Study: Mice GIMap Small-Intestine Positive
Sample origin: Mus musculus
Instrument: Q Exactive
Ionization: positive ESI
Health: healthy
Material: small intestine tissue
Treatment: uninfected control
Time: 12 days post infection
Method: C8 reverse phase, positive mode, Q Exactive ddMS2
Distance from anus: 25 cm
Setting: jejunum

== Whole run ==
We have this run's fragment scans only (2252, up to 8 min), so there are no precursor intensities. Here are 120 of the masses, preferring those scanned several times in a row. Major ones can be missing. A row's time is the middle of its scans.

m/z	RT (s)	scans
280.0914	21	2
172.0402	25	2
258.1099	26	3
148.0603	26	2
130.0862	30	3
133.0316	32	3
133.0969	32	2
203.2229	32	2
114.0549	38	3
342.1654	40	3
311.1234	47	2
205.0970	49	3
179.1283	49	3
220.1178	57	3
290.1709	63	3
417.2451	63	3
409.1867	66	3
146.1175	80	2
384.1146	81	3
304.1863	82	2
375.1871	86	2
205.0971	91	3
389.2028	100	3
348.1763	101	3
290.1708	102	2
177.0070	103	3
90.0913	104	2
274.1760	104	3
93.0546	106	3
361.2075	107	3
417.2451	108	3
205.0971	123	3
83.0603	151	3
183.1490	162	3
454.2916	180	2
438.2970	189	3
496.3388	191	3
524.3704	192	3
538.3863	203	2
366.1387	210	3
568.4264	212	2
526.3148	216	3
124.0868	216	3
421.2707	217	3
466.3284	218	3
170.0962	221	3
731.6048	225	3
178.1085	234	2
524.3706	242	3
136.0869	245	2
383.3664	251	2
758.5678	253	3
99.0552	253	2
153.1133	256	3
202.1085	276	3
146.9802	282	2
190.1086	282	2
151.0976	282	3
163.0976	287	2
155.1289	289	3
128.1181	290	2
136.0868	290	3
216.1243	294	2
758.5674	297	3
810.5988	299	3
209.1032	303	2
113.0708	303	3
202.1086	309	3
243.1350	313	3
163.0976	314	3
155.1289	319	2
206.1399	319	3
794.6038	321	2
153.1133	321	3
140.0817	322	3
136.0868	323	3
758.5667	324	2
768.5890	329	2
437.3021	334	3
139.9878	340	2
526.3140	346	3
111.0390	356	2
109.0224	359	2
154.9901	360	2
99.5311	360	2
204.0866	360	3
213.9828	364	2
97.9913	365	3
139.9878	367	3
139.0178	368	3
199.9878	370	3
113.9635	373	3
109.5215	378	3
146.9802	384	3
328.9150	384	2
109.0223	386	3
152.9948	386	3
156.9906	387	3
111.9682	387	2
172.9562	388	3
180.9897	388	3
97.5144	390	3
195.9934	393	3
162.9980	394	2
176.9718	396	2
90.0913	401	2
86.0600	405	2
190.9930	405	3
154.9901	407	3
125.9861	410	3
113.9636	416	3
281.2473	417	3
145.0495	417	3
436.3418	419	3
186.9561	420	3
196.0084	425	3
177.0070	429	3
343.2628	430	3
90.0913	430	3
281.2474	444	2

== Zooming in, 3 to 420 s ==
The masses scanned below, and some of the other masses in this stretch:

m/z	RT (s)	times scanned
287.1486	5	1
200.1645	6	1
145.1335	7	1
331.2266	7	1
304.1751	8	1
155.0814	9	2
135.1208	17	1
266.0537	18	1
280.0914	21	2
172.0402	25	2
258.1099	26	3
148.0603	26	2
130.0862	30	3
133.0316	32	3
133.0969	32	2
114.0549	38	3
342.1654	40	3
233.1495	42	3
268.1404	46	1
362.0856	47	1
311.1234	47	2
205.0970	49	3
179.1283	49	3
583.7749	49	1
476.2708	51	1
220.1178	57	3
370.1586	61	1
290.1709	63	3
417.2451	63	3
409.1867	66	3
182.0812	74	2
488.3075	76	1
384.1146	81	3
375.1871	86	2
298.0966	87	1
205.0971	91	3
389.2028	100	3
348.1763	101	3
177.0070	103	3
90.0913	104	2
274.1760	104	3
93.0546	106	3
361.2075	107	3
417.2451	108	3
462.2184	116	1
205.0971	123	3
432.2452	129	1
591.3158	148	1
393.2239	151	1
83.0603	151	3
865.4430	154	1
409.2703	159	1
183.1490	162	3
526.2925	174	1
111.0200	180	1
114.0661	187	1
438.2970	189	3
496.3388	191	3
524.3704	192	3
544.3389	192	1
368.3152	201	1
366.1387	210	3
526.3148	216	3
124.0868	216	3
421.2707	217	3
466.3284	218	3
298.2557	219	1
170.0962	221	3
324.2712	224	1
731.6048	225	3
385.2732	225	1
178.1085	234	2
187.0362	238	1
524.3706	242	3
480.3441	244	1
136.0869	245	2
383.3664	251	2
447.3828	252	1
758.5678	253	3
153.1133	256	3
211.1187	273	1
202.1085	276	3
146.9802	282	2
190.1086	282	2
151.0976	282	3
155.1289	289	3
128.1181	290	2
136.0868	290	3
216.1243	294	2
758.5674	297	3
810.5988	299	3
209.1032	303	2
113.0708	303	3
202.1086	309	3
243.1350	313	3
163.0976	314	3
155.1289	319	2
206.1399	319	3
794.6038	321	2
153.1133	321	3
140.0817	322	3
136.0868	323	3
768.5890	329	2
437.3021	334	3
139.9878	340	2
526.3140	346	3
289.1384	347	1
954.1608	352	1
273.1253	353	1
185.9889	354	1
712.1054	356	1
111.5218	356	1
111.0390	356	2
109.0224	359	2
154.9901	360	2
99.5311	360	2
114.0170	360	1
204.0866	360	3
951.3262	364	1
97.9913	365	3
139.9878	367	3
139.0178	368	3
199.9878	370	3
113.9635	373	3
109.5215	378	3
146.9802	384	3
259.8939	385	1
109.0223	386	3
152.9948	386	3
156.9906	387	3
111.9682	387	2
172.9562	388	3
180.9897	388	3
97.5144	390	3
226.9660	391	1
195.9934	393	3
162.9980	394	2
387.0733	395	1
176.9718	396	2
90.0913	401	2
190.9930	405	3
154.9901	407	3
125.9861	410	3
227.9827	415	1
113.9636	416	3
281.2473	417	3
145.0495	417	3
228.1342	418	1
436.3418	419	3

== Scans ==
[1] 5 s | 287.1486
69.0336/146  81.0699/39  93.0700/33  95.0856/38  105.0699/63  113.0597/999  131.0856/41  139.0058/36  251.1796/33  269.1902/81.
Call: [M+H]+ of C14H22O6; a weak lead is C=C(C)C(=O)OCCOCCOCCOC(=O)C(=C)C or something close to it. Likely class: Carboxylic acids and derivatives.
Ranked candidates for C14H22O6 [M+H]+: 42% C=C(C)C(=O)OCCOCCOCCOC(=O)C(=C)C | 58% none of these
Peak assignments: 131.0856 C10H11+ | 113.0597 C6H9O2+ loss of C8H14O4 | 105.0699 C8H9+ loss of C6H14O6 | 69.0336 C4H5O+

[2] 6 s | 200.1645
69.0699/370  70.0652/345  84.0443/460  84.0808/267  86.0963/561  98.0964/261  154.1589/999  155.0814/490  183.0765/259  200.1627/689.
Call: Neutral losses: CH2O2 to 154.1589. Low-mass fragments fit 154.1589 C10H20N+, 98.0964 C6H12N+, 86.0963 C5H12N+, 84.0808 C5H10N+, 84.0443 C4H6NO+, 70.0652 C4H8N+, 69.0699 C5H9+. Often a marker: 86.0963 (leucine or isoleucine immonium), 84.0808 (lysine or pipecolate immonium), 84.0443 (glutamate or glutamine fragment); isomers are possible.

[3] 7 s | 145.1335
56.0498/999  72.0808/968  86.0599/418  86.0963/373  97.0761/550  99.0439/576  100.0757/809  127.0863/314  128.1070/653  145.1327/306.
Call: C7H17N2O+; most likely C7H16N2O as [M+H]+. No structure assigned.
Peak assignments: 145.1327 C7H17N2O+ precursor | 128.1070 C7H14NO+ loss of NH3 | 100.0757 C5H10NO+ loss of C2H7N | 97.0761 C5H9N2+ | 86.0963 C5H12N+ loss of C2H5NO | 86.0599 C4H8NO+ loss of C3H9N | 72.0808 C4H10N+ loss of C3H7NO | 56.0498 C3H6N+ loss of C4H11NO

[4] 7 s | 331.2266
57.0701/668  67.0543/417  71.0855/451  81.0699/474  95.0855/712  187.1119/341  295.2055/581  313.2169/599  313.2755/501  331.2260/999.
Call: Neutral losses: H2O to 313.2169, 2 H2O to 295.2055. Low-mass fragments fit 95.0855 C7H11+, 81.0699 C6H9+, 71.0855 C5H11+, 67.0543 C5H7+, 57.0701 C4H9+.

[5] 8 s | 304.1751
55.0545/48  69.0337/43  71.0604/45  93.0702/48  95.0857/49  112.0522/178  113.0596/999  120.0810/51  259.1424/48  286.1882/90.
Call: Comes out with scan 1, and the two masses fit one molecule, C14H22O6, as [M+H]+ there and [M+NH4]+ here. So this ion is probably C14H26NO6+.
Ranked candidates for C14H22O6 [M+NH4]+: 53% C=C(C)C(=O)OCCOCCOCCOC(=O)C(=C)C | 4% C=CC(=O)OC(C)COCCOCC(C)OC(=O)C=C | 43% none of these
Peak assignments: 113.0596 C6H9O2+ loss of C8H17NO4 | 95.0857 C7H11+ | 93.0702 C7H9+ | 69.0337 C4H5O+ | 55.0545 C4H7+

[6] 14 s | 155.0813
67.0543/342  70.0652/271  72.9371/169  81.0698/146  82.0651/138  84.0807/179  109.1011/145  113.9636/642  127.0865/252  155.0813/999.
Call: The ion is C7H11N2O2+.
Peak assignments: 155.0813 C7H11N2O2+ precursor | 127.0865 C6H11N2O+ loss of CO | 84.0807 C5H10N+ loss of C2HNO2 | 82.0651 C5H8N+ loss of C2H3NO2 | 81.0698 C6H9+ loss of CH2N2O2 | 70.0652 C4H8N+ loss of C3H3NO2 | 67.0543 C5H7+ loss of C2H4N2O2

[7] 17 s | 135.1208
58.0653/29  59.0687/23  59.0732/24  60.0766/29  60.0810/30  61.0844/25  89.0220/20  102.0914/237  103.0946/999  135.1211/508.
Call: Ion formula probably C6H16NO2+. The selected precursor is its M+1 isotope peak.

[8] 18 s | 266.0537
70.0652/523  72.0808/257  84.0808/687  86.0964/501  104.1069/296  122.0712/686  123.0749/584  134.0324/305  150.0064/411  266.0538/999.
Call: Low-mass fragments fit 122.0712 C6H8N3+, 86.0964 C5H12N+, 84.0808 C5H10N+, 72.0808 C4H10N+, 70.0652 C4H8N+. Often a marker: 86.0964 (leucine or isoleucine immonium), 84.0808 (lysine or pipecolate immonium), 70.0652 (proline immonium); isomers are possible.

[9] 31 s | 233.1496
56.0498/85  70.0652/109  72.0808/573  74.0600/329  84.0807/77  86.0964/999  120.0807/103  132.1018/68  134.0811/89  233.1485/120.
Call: C10H21N2O4+; most likely C10H20N2O4 as [M+H]+. No structure assigned.
Ranked candidates for C10H20N2O4 [M+H]+: 7% Threonylleucine, CC(C)CC(NC(=O)C(N)C(C)O)C(=O)O | 6% Thr-Ile, CCC(C)C(NC(=O)C(N)C(C)O)C(=O)O | 87% none of these
Peak assignments: 233.1485 C10H21N2O4+ precursor | 134.0811 C5H12NO3+ loss of C5H9NO | 132.1018 C6H14NO2+ loss of C4H7NO2 | 120.0807 C8H10N+ | 86.0964 C5H12N+ loss of C5H9NO4 | 84.0807 C5H10N+ loss of C5H11NO4 | 74.0600 C3H8NO+ loss of C7H13NO3 | 72.0808 C4H10N+ loss of C6H11NO4 | 70.0652 C4H8N+ loss of C6H13NO4 | 56.0498 C3H6N+ loss of C7H15NO4

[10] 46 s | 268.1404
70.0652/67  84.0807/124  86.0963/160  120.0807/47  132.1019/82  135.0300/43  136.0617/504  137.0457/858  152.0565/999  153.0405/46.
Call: C11H18N5O3+; most likely C11H17N5O3 as [M+H]+. No structure assigned. Likely class: Carboxylic acids and derivatives. This scan alone may not settle the call.
Peak assignments: 153.0405 C5H5N4O2+ loss of C6H13NO | 152.0565 C5H6N5O+ loss of C6H12O2 | 137.0457 C5H5N4O+ loss of C6H13NO2 | 136.0617 C5H6N5+ loss of C6H12O3 | 135.0300 C5H3N4O+ loss of C6H15NO2 | 132.1019 C6H14NO2+ loss of C5H4N4O | 120.0807 C8H10N+ loss of C3H8N4O3 | 86.0963 C5H12N+ loss of C6H6N4O3 | 84.0807 C5H10N+ loss of C6H8N4O3 | 70.0652 C4H8N+ loss of C7H10N4O3

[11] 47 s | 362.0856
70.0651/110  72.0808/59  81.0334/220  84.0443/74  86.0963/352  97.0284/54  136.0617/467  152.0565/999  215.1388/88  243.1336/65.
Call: [M+H]+ of C11H16N5O7P; a weak lead is COP(=O)(O)OCC1OC(n2cnc3c(=O)[nH]c(N)nc32)CC1O or something close to it.
Ranked candidates for C11H16N5O7P [M+H]+: 41% COP(=O)(O)OCC1OC(n2cnc3c(=O)[nH]c(N)nc32)CC1O | 59% none of these
Peak assignments: 152.0565 C5H6N5O+ | 136.0617 C5H6N5+ | 97.0284 C5H5O2+ | 86.0963 C5H12N+ | 84.0443 C4H6NO+ | 81.0334 C5H5O+ | 72.0808 C4H10N+ | 70.0651 C4H8N+

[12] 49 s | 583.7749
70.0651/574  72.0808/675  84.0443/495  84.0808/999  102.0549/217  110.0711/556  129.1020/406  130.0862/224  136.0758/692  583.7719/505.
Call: Low-mass fragments fit 136.0758 C8H10NO+, 130.0862 C6H12NO2+, 129.1020 C6H13N2O+, 110.0711 C5H8N3+, 102.0549 C4H8NO2+, 84.0808 C5H10N+, 84.0443 C4H6NO+, 72.0808 C4H10N+, 70.0651 C4H8N+. Often a marker: 136.0758 (tyrosine immonium), 110.0711 (histidine immonium), 84.0808 (lysine or pipecolate immonium); isomers are possible.

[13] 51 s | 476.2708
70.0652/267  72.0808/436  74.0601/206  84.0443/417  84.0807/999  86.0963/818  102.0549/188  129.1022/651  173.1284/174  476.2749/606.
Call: Low-mass fragments fit 173.1284 C8H17N2O2+, 129.1022 C6H13N2O+, 102.0549 C4H8NO2+, 86.0963 C5H12N+, 84.0807 C5H10N+, 84.0443 C4H6NO+, 74.0601 C3H8NO+, 72.0808 C4H10N+, 70.0652 C4H8N+. Often a marker: 86.0963 (leucine or isoleucine immonium), 84.0807 (lysine or pipecolate immonium), 84.0443 (glutamate or glutamine fragment); isomers are possible. Tentative formulas, best first: C20H38N5O8+, score 0.29.

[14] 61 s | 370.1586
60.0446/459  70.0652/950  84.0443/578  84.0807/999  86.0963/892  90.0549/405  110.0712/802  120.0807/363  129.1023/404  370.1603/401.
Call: Ion formula probably C14H25N3NaO7+. This ion alone may not settle the call.
Peak assignments: 370.1603 C14H25N3NaO7+ precursor | 129.1023 C6H13N2O+ | 120.0807 C8H10N+ | 110.0712 C5H8N3+ | 90.0549 C3H8NO2+ | 86.0963 C5H12N+ | 84.0807 C5H10N+ | 84.0443 C4H6NO+ | 70.0652 C4H8N+ | 60.0446 C2H6NO+

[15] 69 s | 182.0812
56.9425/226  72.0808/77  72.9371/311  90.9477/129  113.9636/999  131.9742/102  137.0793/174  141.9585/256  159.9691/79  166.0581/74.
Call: Ion formula probably C9H12NO3+. Much of the strong signal is not assigned to this ion.

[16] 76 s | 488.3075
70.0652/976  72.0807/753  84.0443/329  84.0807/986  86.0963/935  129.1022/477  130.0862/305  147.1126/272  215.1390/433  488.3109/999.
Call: Tentative formulas, best first: C22H42N5O7+, score 0.59. The first would be C22H41N5O7 as [M+H]+. If C22H42N5O7+: fragment formulas: 215.1390 C10H19N2O3+, 147.1126 C6H15N2O2+, 130.0862 C6H12NO2+, 129.1022 C6H13N2O+, 86.0963 C5H12N+, 84.0807 C5H10N+, 84.0443 C4H6NO+, 72.0807 C4H10N+, 70.0652 C4H8N+.

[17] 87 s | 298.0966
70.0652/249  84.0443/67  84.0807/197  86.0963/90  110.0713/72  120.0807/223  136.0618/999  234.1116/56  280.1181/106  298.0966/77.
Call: Likely 5'-methylthioadenosine, CSCC1OC(n2cnc3c(N)ncnc32)C(O)C1O (C11H15N5O3S, [M+H]+).
Ranked candidates for C11H15N5O3S [M+H]+: 85% 5'-methylthioadenosine, CSCC1OC(n2cnc3c(N)ncnc32)C(O)C1O | 15% none of these
Peak assignments: 298.0966 C11H16N5O3S+ precursor | 136.0618 C5H6N5+ protonated adenine | 120.0807 C8H10N+ loss of C3H6N4O3S | 110.0713 C5H8N3+ loss of C6H8N2O3S | 86.0963 C5H12N+ | 84.0807 C5H10N+ | 84.0443 C4H6NO+ | 70.0652 C4H8N+

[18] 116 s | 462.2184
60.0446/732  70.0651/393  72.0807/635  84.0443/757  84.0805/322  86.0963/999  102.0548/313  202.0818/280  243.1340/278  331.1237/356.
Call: C18H32N5O9+; most likely C18H31N5O9 as [M+H]+. No structure assigned.
Peak assignments: 331.1237 C12H19N4O7+ loss of C6H13NO2 | 243.1340 C11H19N2O4+ | 202.0818 C7H12N3O4+ | 102.0548 C4H8NO2+ | 86.0963 C5H12N+ | 84.0805 C5H10N+ | 84.0443 C4H6NO+ | 72.0807 C4H10N+ | 70.0651 C4H8N+ | 60.0446 C2H6NO+

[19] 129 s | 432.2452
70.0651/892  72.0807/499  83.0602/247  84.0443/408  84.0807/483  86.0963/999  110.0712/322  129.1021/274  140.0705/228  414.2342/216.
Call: Ion formula probably C18H34N5O7+.
Peak assignments: 414.2342 C18H32N5O6+ loss of H2O | 140.0705 C7H10NO2+ | 129.1021 C6H13N2O+ | 110.0712 C5H8N3+ | 86.0963 C5H12N+ | 84.0807 C5H10N+ | 84.0443 C4H6NO+ | 83.0602 C4H7N2+ | 72.0807 C4H10N+ | 70.0651 C4H8N+

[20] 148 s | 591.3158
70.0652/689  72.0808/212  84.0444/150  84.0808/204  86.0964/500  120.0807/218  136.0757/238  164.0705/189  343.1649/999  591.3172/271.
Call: Ion formula probably C31H44N4NaO6+. This ion alone may not settle the call.
Peak assignments: 591.3172 C31H44N4NaO6+ precursor | 343.1649 C19H23N2O4+ | 164.0705 C9H10NO2+ | 136.0757 C8H10NO+ | 120.0807 C8H10N+ | 86.0964 C5H12N+ | 84.0808 C5H10N+ | 84.0444 C4H6NO+ | 72.0808 C4H10N+ | 70.0652 C4H8N+

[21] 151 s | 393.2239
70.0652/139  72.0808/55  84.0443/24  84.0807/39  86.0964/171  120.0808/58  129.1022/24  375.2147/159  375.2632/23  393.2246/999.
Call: Neutral losses: H2O to 375.2147. Tentative formulas, best first: C18H29N6O4+, score 0.86. The first would be C18H28N6O4 as [M+H]+. If C18H29N6O4+: fragments: 375.2147 C18H27N6O3+, 129.1022 C6H13N2O+, 120.0808 C8H10N+, 86.0964 C5H12N+, 84.0807 C5H10N+, 84.0443 C4H6NO+, 72.0808 C4H10N+, 70.0652 C4H8N+.

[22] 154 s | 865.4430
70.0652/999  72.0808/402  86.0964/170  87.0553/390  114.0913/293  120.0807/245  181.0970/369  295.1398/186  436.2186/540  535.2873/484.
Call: Low-mass fragments fit 120.0807 C8H10N+, 114.0913 C6H12NO+, 87.0553 C3H7N2O+, 86.0964 C5H12N+, 72.0808 C4H10N+, 70.0652 C4H8N+. Often a marker: 120.0807 (phenylalanine immonium), 86.0964 (leucine or isoleucine immonium), 70.0652 (proline immonium); isomers are possible.

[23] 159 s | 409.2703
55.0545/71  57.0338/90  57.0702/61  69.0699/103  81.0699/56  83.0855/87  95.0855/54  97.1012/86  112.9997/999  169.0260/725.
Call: C20H42O6P+; most likely C20H41O6P as [M+H]+. No structure assigned.
Ranked candidates for C20H41O6P [M+H]+: 19% CCCCCCCCCCCCCCCC1OCC(COP(=O)(O)OC)O1 (in silico) | 81% none of these
Peak assignments: 169.0260 C4H10O5P+ | 112.9997 CH6O4P+ | 97.1012 C7H13+ | 95.0855 C7H11+ | 83.0855 C6H11+ | 81.0699 C6H9+ | 69.0699 C5H9+ | 57.0702 C4H9+ | 57.0338 C3H5O+ | 55.0545 C4H7+

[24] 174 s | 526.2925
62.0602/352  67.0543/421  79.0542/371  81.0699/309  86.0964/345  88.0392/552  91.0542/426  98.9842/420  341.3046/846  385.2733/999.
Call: Ion formula probably C27H45NO7P+.
Peak assignments: 385.2733 C25H37O3+ loss of C2H8NO4P | 341.3046 C21H41O3+ loss of C6H4NO4P | 98.9842 H4O4P+ | 91.0542 C7H7+ | 88.0392 C3H6NO2+ | 86.0964 C5H12N+ | 81.0699 C6H9+ | 79.0542 C6H7+ | 67.0543 C5H7+ | 62.0602 C2H8NO+

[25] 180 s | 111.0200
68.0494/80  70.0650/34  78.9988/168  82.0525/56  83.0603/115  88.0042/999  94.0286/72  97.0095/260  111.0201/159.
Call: No annotation.

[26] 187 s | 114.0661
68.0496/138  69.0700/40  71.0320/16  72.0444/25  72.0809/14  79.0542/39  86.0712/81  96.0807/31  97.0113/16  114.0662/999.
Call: The ion is C4H8N3O+.

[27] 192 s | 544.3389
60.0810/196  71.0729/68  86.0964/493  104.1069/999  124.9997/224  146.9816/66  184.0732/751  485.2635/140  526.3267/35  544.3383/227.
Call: C26H52NNaO7P+; most likely C26H52NO7P as [M+Na]+. No structure assigned.
Peak assignments: 544.3383 C26H52NNaO7P+ precursor | 485.2635 C23H43NaO7P+ loss of C3H9N | 146.9816 C2H5NaO4P+ | 104.1069 C5H14NO+ | 86.0964 C5H12N+ | 60.0810 C3H10N+

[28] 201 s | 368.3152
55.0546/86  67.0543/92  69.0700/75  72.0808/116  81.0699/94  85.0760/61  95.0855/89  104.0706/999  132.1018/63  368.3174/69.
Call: C22H42NO3+; most likely C22H41NO3 as [M+H]+. No structure assigned.
Peak assignments: 368.3174 C22H42NO3+ precursor | 132.1018 C6H14NO2+ | 104.0706 C4H10NO2+ | 95.0855 C7H11+ | 81.0699 C6H9+ | 72.0808 C4H10N+ | 69.0700 C5H9+ | 67.0543 C5H7+ | 55.0546 C4H7+

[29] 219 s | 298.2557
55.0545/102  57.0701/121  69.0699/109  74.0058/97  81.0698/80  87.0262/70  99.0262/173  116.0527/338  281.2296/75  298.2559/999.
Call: Neutral losses: NH3 to 281.2296. Tentative formulas, best first: C18H36NS+, score 0.89. The first would be C18H35NS as [M+H]+. If C18H36NS+: fragment formulas: 281.2296 C18H33S+, 116.0527 C5H10NS+, 99.0262 C5H7S+, 87.0262 C4H7S+, 81.0698 C6H9+, 74.0058 C2H4NS+, 69.0699 C5H9+, 57.0701 C4H9+, 55.0545 C4H7+. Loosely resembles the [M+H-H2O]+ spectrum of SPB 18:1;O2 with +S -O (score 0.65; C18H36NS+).

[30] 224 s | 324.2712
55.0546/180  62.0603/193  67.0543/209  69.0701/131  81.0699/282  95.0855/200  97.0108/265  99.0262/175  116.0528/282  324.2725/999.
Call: Tentative formulas, best first: C20H38NS+, score 0.85. If C20H38NS+: assigned ions: 116.0528 C5H10NS+, 99.0262 C5H7S+, 97.0108 C5H5S+, 95.0855 C7H11+, 81.0699 C6H9+, 69.0701 C5H9+, 67.0543 C5H7+, 55.0546 C4H7+.

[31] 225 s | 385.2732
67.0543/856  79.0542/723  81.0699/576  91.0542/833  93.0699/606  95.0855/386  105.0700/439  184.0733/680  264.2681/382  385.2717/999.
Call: Low-mass fragments fit 105.0700 C8H9+, 95.0855 C7H11+, 93.0699 C7H9+, 91.0542 C7H7+, 81.0699 C6H9+, 79.0542 C6H7+, 67.0543 C5H7+. Often a marker: 91.0542 (benzyl or tropylium); isomers are possible.

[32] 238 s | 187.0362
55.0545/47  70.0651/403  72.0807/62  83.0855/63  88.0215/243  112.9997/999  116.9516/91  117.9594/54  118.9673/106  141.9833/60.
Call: Low-mass fragments fit 70.0651 C4H8N+. Often a marker: 70.0651 (proline immonium); isomers are possible.

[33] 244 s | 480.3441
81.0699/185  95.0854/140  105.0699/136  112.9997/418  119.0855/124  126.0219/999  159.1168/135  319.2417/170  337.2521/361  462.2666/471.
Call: Ion formula probably C24H51NO6P+.
Peak assignments: 159.1168 C12H15+ | 119.0855 C9H11+ | 112.9997 CH6O4P+ | 105.0699 C8H9+ | 95.0854 C7H11+ | 81.0699 C6H9+

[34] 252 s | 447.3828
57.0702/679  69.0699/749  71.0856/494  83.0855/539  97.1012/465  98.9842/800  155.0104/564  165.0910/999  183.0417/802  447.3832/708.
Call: [M+H]+ of C29H50O3; a weak lead is Tocopherylquinone, CC1=C(C)C(=O)C(CCC(C)(O)CCCC(C)CCCC(C)CCCC(C)C)=C(C)C1=O or something close to it.
Ranked candidates for C29H50O3 [M+H]+: 41% Tocopherylquinone, CC1=C(C)C(=O)C(CCC(C)(O)CCCC(C)CCCC(C)CCCC(C)C)=C(C)C1=O | 12% CC1=C(C)C2(O)OC(C)(CCCC(C)CCCC(C)CCCC(C)C)CCC2=C(C)C1=O | 11% Cc1c(O)c(C)c2c(c1CO)OC(C)(CCCC(C)CCCC(C)CCCC(C)C)CC2 | 8% CC1=C(C)C2=C(CCC(C)(CCCC(C)CCCC(C)CCCC(C)C)O2)C(C)(O)C1=O | 7% CC1=C(C)C(=O)C2(CCC(C)CCCC(C)CCCC(C)CCCC(C)C)OC2(C)C1=O | 21% none of these
Peak assignments: 447.3832 C29H51O3+ precursor | 165.0910 C10H13O2+ | 97.1012 C7H13+ | 83.0855 C6H11+ | 71.0856 C5H11+ | 69.0699 C5H9+ | 57.0702 C4H9+

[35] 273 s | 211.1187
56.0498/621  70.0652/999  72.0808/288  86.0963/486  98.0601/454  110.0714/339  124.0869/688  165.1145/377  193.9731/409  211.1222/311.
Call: Ion formula probably C9H15N4O2+.
Peak assignments: 124.0869 C6H10N3+ loss of C3H5NO2 | 110.0714 C5H8N3+ loss of C4H7NO2 | 98.0601 C5H8NO+ loss of C4H7N3O | 86.0963 C5H12N+ loss of C4H3N3O2 | 72.0808 C4H10N+ loss of C5H5N3O2 | 70.0652 C4H8N+ loss of C5H7N3O2 | 56.0498 C3H6N+ loss of C6H9N3O2

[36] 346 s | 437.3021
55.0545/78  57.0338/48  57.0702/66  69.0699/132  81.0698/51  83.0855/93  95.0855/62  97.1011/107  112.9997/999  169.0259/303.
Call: C22H46O6P+; most likely C22H45O6P as [M+H]+. No structure assigned.
Ranked candidates for C22H45O6P [M+H]+: 18% CCCCCCCCC=CCCCCCCCCOCC(O)COP(=O)(O)OC (in silico) | 82% none of these
Peak assignments: 169.0259 C4H10O5P+ | 112.9997 CH6O4P+ | 97.1011 C7H13+ | 95.0855 C7H11+ | 83.0855 C6H11+ | 81.0698 C6H9+ | 69.0699 C5H9+ | 57.0702 C4H9+ | 57.0338 C3H5O+ | 55.0545 C4H7+

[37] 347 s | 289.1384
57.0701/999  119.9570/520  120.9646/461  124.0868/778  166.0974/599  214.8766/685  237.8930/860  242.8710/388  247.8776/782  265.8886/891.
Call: Low-mass fragments fit 166.0974 C8H12N3O+, 124.0868 C6H10N3+, 57.0701 C4H9+.

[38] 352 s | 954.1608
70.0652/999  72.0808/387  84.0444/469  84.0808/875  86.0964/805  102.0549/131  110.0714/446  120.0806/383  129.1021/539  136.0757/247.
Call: Low-mass fragments fit 136.0757 C8H10NO+, 129.1021 C6H13N2O+, 120.0806 C8H10N+, 110.0714 C5H8N3+, 102.0549 C4H8NO2+, 86.0964 C5H12N+, 84.0808 C5H10N+, 84.0444 C4H6NO+, 72.0808 C4H10N+, 70.0652 C4H8N+. Often a marker: 136.0757 (tyrosine immonium), 120.0806 (phenylalanine immonium), 110.0714 (histidine immonium); isomers are possible.

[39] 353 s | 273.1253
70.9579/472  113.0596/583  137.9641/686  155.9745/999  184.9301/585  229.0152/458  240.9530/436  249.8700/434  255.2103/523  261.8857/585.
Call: Probably not a sample metabolite as such: iron adduct ion, FeC11H25N2O2+.

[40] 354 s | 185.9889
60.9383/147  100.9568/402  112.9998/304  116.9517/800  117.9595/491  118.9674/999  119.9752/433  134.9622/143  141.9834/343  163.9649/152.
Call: Likely inorganic or metal-containing ion.

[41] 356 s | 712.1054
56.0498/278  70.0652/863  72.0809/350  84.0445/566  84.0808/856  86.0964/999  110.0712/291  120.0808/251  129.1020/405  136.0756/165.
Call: Low-mass fragments fit 136.0756 C8H10NO+, 129.1020 C6H13N2O+, 120.0808 C8H10N+, 110.0712 C5H8N3+, 86.0964 C5H12N+, 84.0808 C5H10N+, 84.0445 C4H6NO+, 72.0809 C4H10N+, 70.0652 C4H8N+, 56.0498 C3H6N+. Often a marker: 136.0756 (tyrosine immonium), 120.0808 (phenylalanine immonium), 110.0712 (histidine immonium); isomers are possible.

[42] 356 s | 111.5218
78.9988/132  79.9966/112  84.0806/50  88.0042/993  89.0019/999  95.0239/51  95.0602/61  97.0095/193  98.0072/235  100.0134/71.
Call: Unassigned.

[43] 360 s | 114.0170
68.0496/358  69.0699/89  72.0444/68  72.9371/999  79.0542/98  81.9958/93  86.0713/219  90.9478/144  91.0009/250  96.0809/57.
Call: Likely inorganic or metal-containing ion. This scan alone may not settle the call.

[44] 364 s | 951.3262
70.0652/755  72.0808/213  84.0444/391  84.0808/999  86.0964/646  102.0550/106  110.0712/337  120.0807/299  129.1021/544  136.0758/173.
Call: Low-mass fragments fit 136.0758 C8H10NO+, 129.1021 C6H13N2O+, 120.0807 C8H10N+, 110.0712 C5H8N3+, 102.0550 C4H8NO2+, 86.0964 C5H12N+, 84.0808 C5H10N+, 84.0444 C4H6NO+, 72.0808 C4H10N+, 70.0652 C4H8N+. Often a marker: 136.0758 (tyrosine immonium), 120.0807 (phenylalanine immonium), 110.0712 (histidine immonium); isomers are possible.

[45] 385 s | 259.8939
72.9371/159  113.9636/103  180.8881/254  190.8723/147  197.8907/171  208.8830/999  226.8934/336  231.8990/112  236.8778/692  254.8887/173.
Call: Likely inorganic or metal-containing ion.

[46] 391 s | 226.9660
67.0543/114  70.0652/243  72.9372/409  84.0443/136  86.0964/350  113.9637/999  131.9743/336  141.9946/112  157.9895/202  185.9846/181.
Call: Probably not a sample metabolite as such: iron adduct ion, FeC10H5NO2+.

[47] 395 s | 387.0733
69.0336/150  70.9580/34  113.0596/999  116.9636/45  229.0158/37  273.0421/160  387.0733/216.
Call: Tentative formulas, best first: C16H19O9S+, score 0.81. The first would be C16H18O9S as [M+H]+. If C16H19O9S+: peaks explained: 273.0421 C11H13O6S+, 116.9636 C3HO3S+, 113.0596 C6H9O2+, 69.0336 C4H5O+.

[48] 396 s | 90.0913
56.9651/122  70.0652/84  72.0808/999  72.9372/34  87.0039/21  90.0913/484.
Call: [M+H]+ of C4H11NO; a weak lead is Dimethylethanolamine, CN(C)CCO or something close to it.
Ranked candidates for C4H11NO [M+H]+: 50% Dimethylethanolamine, CN(C)CCO | 50% none of these
Peak assignments: 90.0913 C4H12NO+ precursor | 72.0808 C4H10N+ loss of H2O

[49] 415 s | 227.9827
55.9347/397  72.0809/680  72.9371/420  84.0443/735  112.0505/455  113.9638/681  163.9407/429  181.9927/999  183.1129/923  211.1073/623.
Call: Likely inorganic or metal-containing ion. This scan alone may not settle the call.

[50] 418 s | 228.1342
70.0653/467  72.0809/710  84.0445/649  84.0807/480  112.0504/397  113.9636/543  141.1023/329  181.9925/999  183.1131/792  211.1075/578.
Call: The ion is C10H18N3O3+.
Ranked candidates for C10H17N3O3 [M+H]+: 10% Cordycedipeptide A, CCC(C)C1NC(=O)C(CC(N)=O)NC1=O | 9% CC(C)C1NC(=O)C(CCC(N)=O)NC1=O (in silico) | 7% CC(C)CC1NC(=O)C(CC(N)=O)NC1=O | 74% none of these
Peak assignments: 211.1075 C10H15N2O3+ loss of NH3 | 183.1131 C9H15N2O2+ loss of CH3NO | 141.1023 C7H13N2O+ loss of C3H5NO2 | 112.0504 C4H6N3O+ loss of C6H12O2 | 84.0807 C5H10N+ loss of C5H8N2O3 | 84.0445 C4H6NO+ loss of C6H12N2O2 | 72.0809 C4H10N+ loss of C6H8N2O3 | 70.0653 C4H8N+ loss of C6H10N2O3

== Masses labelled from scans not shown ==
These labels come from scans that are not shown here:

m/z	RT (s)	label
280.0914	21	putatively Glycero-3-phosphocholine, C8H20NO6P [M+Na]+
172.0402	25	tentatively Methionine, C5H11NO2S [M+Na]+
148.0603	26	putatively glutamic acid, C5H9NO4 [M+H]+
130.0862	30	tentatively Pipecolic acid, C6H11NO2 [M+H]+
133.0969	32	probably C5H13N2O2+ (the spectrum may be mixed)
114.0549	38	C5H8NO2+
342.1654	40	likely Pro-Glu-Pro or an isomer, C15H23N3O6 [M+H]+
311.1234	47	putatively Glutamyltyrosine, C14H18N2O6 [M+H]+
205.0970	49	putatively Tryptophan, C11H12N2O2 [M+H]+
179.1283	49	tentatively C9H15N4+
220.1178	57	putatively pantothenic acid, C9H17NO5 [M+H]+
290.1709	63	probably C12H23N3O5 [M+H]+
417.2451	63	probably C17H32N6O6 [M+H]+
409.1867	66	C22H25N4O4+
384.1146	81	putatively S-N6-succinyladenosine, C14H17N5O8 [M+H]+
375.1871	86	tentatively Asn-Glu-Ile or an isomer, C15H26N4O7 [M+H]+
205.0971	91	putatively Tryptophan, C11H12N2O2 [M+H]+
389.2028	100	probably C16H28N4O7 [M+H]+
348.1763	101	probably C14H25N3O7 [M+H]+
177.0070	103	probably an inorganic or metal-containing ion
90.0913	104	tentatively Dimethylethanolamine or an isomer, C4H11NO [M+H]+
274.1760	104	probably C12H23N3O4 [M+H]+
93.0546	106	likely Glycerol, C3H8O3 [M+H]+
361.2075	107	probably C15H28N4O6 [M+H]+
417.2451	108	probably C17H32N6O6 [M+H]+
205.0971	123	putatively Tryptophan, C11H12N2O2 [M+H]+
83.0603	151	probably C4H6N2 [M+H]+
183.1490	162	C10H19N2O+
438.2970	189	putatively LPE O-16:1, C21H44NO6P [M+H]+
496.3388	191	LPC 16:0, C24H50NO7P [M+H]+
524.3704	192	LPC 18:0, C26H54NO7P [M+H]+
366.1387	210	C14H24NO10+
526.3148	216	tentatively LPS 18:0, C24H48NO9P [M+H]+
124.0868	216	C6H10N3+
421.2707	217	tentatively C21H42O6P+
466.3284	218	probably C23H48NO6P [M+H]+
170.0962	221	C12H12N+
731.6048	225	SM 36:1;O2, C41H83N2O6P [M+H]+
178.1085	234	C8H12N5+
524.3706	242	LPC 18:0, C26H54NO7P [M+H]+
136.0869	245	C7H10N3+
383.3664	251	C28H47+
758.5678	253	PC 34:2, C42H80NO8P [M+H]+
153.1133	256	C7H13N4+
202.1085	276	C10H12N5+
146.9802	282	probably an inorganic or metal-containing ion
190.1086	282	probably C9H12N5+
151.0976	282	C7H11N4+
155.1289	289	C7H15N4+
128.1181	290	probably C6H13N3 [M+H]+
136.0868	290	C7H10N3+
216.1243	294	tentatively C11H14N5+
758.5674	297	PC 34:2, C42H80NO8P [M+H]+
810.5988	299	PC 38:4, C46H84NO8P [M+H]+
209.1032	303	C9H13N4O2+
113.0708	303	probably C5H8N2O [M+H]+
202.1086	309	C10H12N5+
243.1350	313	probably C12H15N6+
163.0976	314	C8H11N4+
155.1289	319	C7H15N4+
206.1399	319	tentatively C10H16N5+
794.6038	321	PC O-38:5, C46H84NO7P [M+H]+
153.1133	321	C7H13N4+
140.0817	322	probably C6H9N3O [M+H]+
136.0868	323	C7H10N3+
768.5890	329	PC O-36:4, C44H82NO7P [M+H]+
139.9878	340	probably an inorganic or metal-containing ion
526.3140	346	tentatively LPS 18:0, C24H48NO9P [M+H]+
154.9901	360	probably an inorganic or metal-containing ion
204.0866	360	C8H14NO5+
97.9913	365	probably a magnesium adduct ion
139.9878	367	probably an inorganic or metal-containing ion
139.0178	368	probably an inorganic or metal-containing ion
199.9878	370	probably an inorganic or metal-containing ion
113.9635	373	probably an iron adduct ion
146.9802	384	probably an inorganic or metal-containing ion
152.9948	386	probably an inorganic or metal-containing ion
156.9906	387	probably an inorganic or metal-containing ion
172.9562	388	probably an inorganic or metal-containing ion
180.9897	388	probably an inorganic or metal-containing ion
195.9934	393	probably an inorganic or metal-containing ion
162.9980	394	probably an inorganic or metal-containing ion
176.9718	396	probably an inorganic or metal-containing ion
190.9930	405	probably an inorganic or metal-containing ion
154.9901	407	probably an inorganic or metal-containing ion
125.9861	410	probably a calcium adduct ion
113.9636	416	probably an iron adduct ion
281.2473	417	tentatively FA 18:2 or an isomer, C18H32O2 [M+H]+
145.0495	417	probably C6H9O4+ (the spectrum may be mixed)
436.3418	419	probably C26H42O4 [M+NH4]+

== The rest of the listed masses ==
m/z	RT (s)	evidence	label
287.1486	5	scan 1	tentatively C=C(C)C(=O)OCCOCCOCCOC(=O)C(=C)C or an isomer, C14H22O6 [M+H]+, usually a lab contaminant
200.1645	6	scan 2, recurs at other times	no label (perhaps background, or a peak's tail)
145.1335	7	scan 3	probably C7H16N2O [M+H]+
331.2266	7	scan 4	no label
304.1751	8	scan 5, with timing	probably [M+NH4]+ of the molecule that gives 287.1486 (tentatively C=C(C)C(=O)OCCOCCOCCOC(=O)C(=C)C or an isomer), usually a lab contaminant
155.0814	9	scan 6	C7H11N2O2+
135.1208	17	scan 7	perhaps an isotope peak of C6H16NO2+
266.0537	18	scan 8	no label
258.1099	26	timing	probably [M+H]+ of the molecule that gives 280.0914 (putatively Glycero-3-phosphocholine)
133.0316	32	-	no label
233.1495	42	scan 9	probably C10H20N2O4 [M+H]+
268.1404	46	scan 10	probably C11H17N5O3 [M+H]+
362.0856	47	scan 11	tentatively COP(=O)(O)OCC1OC(n2cnc3c(=O)[nH]c(N)nc32)CC1O or an isomer, C11H16N5O7P [M+H]+
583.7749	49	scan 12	no label
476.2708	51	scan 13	no label
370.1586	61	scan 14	tentatively C14H25N3NaO7+
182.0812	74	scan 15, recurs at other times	tentatively C9H12NO3+ (the spectrum may be mixed) (perhaps background, or a peak's tail)
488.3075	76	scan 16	no label
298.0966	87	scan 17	likely 5'-methylthioadenosine, C11H15N5O3S [M+H]+
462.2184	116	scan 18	probably C18H31N5O9 [M+H]+
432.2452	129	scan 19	tentatively C18H34N5O7+
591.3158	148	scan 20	tentatively C31H44N4NaO6+
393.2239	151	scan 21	no label
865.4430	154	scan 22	no label
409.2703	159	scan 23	probably C20H41O6P [M+H]+
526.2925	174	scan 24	tentatively C27H45NO7P+
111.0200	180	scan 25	no label
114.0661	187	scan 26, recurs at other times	probably C4H8N3O+ (perhaps background, or a peak's tail)
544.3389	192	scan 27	probably C26H52NO7P [M+Na]+
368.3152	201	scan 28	probably C22H41NO3 [M+H]+
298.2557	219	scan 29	no label
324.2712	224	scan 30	no label
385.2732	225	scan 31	no label
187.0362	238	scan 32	no label
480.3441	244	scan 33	tentatively C24H51NO6P+
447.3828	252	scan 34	tentatively Tocopherylquinone or an isomer, C29H50O3 [M+H]+
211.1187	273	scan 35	tentatively C9H15N4O2+
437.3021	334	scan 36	probably C22H45O6P [M+H]+
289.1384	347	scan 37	no label
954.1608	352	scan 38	no label
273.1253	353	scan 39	probably an iron adduct ion
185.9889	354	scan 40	probably an inorganic or metal-containing ion
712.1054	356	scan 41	no label
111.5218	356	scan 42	no label
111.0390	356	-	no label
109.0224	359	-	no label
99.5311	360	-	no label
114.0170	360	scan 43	probably an inorganic or metal-containing ion
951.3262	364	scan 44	no label
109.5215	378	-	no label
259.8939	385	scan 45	probably an inorganic or metal-containing ion
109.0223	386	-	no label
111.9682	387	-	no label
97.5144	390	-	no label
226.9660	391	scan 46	probably an iron adduct ion
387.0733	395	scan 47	no label
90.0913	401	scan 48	tentatively Dimethylethanolamine or an isomer, C4H11NO [M+H]+
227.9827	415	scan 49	probably an inorganic or metal-containing ion
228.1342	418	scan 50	C10H18N3O3+

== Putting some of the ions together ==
- At 5 s, 2 masses probably come from one molecule, tentatively C=C(C)C(=O)OCCOCCOCCOC(=O)C(=C)C or an isomer (C14H22O6), usually a lab contaminant: 287.1486 [M+H]+ and 304.1751 [M+NH4]+.
- At 21 s, 2 masses probably come from one molecule, putatively Glycero-3-phosphocholine (C8H20NO6P): 280.0914 [M+Na]+ and 258.1099 [M+H]+.